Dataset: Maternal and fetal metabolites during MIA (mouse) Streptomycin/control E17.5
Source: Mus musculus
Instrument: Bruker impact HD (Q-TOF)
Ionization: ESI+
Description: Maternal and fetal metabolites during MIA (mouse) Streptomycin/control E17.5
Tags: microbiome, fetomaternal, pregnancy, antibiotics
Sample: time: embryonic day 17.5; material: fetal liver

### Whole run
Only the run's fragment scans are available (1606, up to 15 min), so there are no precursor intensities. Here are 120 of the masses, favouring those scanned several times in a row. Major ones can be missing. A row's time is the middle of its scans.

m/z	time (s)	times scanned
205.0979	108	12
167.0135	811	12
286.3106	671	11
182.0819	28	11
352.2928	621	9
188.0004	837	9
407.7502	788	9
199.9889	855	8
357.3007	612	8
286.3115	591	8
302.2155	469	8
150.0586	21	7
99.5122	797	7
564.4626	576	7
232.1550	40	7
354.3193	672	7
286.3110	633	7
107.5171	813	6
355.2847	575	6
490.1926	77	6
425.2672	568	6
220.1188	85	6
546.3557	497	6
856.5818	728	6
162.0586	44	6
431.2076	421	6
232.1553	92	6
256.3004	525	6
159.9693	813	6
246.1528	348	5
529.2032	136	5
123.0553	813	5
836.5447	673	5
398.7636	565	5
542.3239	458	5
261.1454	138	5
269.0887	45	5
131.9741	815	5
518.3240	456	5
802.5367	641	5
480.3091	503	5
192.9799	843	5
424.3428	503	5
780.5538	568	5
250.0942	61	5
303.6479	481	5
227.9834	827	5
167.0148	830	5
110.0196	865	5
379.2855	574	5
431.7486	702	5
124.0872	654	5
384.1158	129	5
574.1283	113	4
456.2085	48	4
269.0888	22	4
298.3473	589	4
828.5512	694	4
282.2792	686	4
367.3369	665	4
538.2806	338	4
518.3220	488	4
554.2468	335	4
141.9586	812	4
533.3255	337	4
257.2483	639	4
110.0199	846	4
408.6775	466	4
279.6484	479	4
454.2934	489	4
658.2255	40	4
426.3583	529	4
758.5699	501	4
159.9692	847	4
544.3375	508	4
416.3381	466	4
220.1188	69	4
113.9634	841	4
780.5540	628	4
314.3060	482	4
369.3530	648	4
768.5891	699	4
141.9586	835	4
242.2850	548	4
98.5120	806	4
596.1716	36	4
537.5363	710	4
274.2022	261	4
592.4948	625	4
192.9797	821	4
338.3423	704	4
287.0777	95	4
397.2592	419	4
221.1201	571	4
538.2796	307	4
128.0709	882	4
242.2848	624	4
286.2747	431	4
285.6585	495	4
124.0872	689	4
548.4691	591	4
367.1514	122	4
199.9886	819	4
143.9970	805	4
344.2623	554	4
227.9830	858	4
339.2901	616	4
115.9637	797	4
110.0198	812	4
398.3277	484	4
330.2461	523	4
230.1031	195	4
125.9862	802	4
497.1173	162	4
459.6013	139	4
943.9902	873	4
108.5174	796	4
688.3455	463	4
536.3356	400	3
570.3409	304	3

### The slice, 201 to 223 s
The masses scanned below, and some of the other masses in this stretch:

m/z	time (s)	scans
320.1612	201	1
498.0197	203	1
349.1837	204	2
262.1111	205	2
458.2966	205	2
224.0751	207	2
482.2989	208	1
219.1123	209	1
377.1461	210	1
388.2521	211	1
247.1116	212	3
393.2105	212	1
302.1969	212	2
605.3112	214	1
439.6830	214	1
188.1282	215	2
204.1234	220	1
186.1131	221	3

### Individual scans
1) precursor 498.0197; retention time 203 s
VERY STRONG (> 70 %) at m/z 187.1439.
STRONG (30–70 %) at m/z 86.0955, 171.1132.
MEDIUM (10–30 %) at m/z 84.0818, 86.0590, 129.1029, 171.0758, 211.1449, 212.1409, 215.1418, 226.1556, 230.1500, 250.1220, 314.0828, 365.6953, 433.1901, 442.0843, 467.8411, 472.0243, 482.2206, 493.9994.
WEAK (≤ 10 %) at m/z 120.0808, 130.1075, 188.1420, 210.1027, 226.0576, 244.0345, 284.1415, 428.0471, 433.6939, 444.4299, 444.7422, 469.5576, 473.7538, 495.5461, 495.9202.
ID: Small ions: 120.0808 C8H10N+, 86.0955 C5H12N+, 86.0590 C4H8NO+, 84.0818 C5H10N+.

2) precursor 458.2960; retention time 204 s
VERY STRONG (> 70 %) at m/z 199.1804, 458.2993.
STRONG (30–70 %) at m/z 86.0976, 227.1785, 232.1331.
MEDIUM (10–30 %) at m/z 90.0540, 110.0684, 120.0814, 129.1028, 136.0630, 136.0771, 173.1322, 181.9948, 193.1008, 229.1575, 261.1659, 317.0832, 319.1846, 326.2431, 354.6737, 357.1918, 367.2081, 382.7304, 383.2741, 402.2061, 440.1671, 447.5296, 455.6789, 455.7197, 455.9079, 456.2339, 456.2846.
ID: Likely formula C21H39N5O6 ([M+H]+, ion C21H40N5O6+). This scan alone may not settle the call. Confidence 0.73.
Peaks:
86.0976: C5H12N+
90.0540: C3H8NO2+
120.0814: C8H10N+
129.1028: C6H13N2O+
173.1322: C13H17+
193.1008: C15H13+
199.1804: C11H23N2O+
227.1785: C17H23+
229.1575: C16H21O+
232.1331: C14H18NO2+
319.1846: C14H27N2O6+
326.2431: C17H32N3O3+
458.2993: C21H40N5O6+ (precursor)

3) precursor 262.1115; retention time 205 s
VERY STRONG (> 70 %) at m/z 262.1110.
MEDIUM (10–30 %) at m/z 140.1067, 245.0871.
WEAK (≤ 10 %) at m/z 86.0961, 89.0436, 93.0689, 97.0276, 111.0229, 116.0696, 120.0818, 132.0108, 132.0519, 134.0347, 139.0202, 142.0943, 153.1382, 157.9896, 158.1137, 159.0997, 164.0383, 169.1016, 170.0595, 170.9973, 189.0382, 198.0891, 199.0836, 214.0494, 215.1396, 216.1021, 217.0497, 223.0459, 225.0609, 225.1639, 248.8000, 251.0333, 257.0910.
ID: Small ions: 169.1016 C13H13+, 120.0818 C8H10N+, 116.0696 C5H10NO2+, 86.0961 C5H12N+.

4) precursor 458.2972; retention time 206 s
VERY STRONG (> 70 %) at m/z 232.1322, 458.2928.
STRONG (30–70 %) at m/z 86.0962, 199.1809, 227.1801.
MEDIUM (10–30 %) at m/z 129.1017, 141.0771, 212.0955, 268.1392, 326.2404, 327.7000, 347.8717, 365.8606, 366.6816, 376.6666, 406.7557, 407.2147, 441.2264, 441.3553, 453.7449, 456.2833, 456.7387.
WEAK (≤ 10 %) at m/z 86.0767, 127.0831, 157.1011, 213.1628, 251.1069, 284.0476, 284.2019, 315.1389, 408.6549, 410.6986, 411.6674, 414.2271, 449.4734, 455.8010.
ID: Tentative composition C21H40N5O6+. Confidence 0.55.
Peaks:
86.0962: C5H12N+
129.1017: C6H13N2O+
141.0771: C5H9N4O+
157.1011: C12H13+
199.1809: C11H23N2O+
213.1628: C16H21+
227.1801: C17H23+
232.1322: C14H18NO2+
251.1069: C17H15O2+
268.1392: C11H18N5O3+
284.2019: C19H26NO+
326.2404: C12H32N5O5+
458.2928: C21H40N5O6+ (precursor)

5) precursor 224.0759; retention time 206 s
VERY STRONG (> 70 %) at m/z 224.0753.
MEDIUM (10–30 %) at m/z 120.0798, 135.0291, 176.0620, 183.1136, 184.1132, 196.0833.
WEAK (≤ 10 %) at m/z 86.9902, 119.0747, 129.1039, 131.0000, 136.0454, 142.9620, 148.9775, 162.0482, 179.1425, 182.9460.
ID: Tentative composition C11H14NO2S+. This scan alone may not settle the call.

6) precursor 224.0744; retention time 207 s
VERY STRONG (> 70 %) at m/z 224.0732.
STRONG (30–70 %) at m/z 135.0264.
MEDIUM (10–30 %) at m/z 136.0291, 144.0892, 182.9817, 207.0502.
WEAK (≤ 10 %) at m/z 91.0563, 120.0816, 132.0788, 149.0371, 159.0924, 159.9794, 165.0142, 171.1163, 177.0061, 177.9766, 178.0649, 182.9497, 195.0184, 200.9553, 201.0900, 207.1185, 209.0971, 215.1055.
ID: Tentative composition C11H14NO2S+.

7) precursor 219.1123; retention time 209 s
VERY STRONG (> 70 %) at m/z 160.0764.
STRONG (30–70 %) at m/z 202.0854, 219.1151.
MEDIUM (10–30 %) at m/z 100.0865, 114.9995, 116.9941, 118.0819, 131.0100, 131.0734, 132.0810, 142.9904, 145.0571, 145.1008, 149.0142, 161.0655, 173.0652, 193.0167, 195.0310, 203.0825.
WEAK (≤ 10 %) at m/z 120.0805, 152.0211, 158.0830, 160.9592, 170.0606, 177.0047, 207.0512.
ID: Likely formula C12H14N2O2 ([M+H]+, ion C12H15N2O2+). Confidence 0.92. Class: Indoles and derivatives.
Ranked candidates for C12H14N2O2 [M+H]+:
0.34 2-(1H-indol-3-ylmethylamino)propanoic acid, CC(NCc1c[nH]c2ccccc12)C(=O)O
0.66 not listed
Peaks:
120.0805: C8H10N+
132.0810: C9H10N+
145.1008: C11H13+
160.0764: C10H10NO+
170.0606: C11H8NO+
202.0854: C12H12NO2+
203.0825: C11H11N2O2+
219.1151: C12H15N2O2+ (precursor)

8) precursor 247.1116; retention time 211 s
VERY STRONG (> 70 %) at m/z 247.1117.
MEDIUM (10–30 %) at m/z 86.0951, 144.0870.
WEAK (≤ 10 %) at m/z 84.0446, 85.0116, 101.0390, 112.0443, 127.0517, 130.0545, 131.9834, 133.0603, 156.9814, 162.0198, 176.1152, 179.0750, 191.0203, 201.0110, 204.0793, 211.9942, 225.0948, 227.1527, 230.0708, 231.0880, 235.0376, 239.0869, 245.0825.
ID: Tentative composition C10H19N2O3S+. This scan alone may not settle the call.

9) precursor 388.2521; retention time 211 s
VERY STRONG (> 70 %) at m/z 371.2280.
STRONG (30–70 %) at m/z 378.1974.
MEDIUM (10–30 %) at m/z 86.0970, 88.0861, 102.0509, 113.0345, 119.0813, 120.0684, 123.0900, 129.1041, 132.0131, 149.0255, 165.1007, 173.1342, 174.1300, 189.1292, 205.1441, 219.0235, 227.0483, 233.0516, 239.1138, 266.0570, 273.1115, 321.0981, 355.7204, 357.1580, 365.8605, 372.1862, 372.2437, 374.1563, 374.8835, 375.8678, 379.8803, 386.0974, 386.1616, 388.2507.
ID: Small ions: 88.0861 C3H10N3+, 86.0970 C5H12N+.

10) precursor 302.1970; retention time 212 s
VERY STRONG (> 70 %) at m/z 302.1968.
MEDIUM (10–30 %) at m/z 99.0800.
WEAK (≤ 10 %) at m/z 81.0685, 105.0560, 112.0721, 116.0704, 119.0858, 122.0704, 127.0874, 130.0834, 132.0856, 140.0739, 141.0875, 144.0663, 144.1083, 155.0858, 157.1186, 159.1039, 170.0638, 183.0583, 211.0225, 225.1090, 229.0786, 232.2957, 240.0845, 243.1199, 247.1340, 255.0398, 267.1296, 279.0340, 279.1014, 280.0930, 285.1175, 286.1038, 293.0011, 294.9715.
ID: Tentative composition C15H28NO5+. Confidence 0.58.
Peaks:
81.0685: C6H9+
99.0800: C6H11O+
116.0704: C5H10NO2+
119.0858: C9H11+
144.0663: C6H10NO3+
155.0858: C12H11+
302.1968: C15H28NO5+ (precursor)

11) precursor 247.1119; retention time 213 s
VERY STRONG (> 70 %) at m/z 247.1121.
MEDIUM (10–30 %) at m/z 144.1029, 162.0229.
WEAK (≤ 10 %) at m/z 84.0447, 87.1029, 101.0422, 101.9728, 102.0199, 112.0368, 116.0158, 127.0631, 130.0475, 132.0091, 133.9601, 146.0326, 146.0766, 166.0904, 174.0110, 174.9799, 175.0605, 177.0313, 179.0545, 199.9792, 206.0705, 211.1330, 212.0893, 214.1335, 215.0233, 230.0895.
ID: Likely formula C10H18N2O3S ([M+H]+, ion C10H19N2O3S+). This scan alone may not settle the call. Confidence 0.71.
Peaks:
84.0447: C4H6NO+
101.0422: C5H9S+
102.0199: C3H4NO3+
116.0158: C4H6NOS+
144.1029: C7H14NO2+
162.0229: C5H8NO3S+
166.0904: C6H16NO2S+
177.0313: C5H9N2O3S+
247.1121: C10H19N2O3S+ (precursor)

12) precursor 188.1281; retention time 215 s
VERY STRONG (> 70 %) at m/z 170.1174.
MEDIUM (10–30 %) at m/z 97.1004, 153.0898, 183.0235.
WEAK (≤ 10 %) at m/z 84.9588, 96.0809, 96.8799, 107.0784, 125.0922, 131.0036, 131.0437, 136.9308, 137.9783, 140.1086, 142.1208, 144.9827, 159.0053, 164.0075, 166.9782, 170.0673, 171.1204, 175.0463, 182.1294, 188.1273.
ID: Likely formula C9H17NO3 ([M+H]+, ion C9H18NO3+). Confidence 0.98.
Peaks:
97.1004: C7H13+
153.0898: C9H13O2+
170.1174: C9H16NO2+
188.1273: C9H18NO3+ (precursor)

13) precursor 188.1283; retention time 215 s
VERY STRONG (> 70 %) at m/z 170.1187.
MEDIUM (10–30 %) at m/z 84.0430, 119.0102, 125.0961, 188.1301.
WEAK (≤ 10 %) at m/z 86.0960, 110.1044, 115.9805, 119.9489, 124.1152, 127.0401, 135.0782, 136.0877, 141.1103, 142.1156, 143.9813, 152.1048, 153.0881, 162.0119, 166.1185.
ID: Likely formula C9H17NO3 ([M+H]+, ion C9H18NO3+). Confidence 0.95.
Peaks:
84.0430: C4H6NO+
86.0960: C5H12N+
125.0961: C8H13O+
170.1187: C9H16NO2+
188.1301: C9H18NO3+ (precursor)

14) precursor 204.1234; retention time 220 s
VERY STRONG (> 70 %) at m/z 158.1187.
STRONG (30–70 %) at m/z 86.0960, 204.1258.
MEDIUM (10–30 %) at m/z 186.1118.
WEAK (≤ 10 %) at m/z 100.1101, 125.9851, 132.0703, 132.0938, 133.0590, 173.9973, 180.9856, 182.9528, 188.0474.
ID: The ion is C9H18NO4+. Confidence 0.98. Class: Carboxylic acids and derivatives. This scan alone may not settle the call.
Peaks:
86.0960: C5H12N+
158.1187: C8H16NO2+
186.1118: C9H16NO3+

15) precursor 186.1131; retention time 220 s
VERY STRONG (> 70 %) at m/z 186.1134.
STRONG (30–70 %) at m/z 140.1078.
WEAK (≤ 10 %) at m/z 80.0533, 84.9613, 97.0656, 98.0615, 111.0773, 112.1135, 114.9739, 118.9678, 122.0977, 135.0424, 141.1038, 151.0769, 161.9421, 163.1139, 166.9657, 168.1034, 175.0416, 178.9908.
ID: Likely formula C9H15NO3 ([M+H]+, ion C9H16NO3+). Confidence 0.95.
Peaks:
97.0656: C6H9O+
122.0977: C8H12N+
140.1078: C8H14NO+
186.1134: C9H16NO3+ (precursor)

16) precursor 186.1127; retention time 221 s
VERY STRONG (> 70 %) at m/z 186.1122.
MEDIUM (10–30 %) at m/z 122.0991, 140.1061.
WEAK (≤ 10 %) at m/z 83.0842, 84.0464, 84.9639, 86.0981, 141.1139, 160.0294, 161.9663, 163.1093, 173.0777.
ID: Likely formula C9H15NO3 ([M+H]+, ion C9H16NO3+).

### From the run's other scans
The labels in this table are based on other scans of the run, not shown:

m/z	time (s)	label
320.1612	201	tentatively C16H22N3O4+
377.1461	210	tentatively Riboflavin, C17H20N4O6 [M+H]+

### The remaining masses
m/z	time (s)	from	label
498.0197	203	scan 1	unassigned
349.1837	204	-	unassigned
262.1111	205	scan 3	unassigned
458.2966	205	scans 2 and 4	probably C21H39N5O6 [M+H]+
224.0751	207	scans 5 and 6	tentatively C11H14NO2S+
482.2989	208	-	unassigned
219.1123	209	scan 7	probably C12H14N2O2 [M+H]+
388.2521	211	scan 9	unassigned
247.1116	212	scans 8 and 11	probably C10H18N2O3S [M+H]+
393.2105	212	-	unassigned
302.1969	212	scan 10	tentatively C15H28NO5+
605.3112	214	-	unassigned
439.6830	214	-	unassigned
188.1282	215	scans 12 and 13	probably C9H17NO3 [M+H]+
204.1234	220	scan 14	probably C9H18NO4+
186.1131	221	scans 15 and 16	probably C9H15NO3 [M+H]+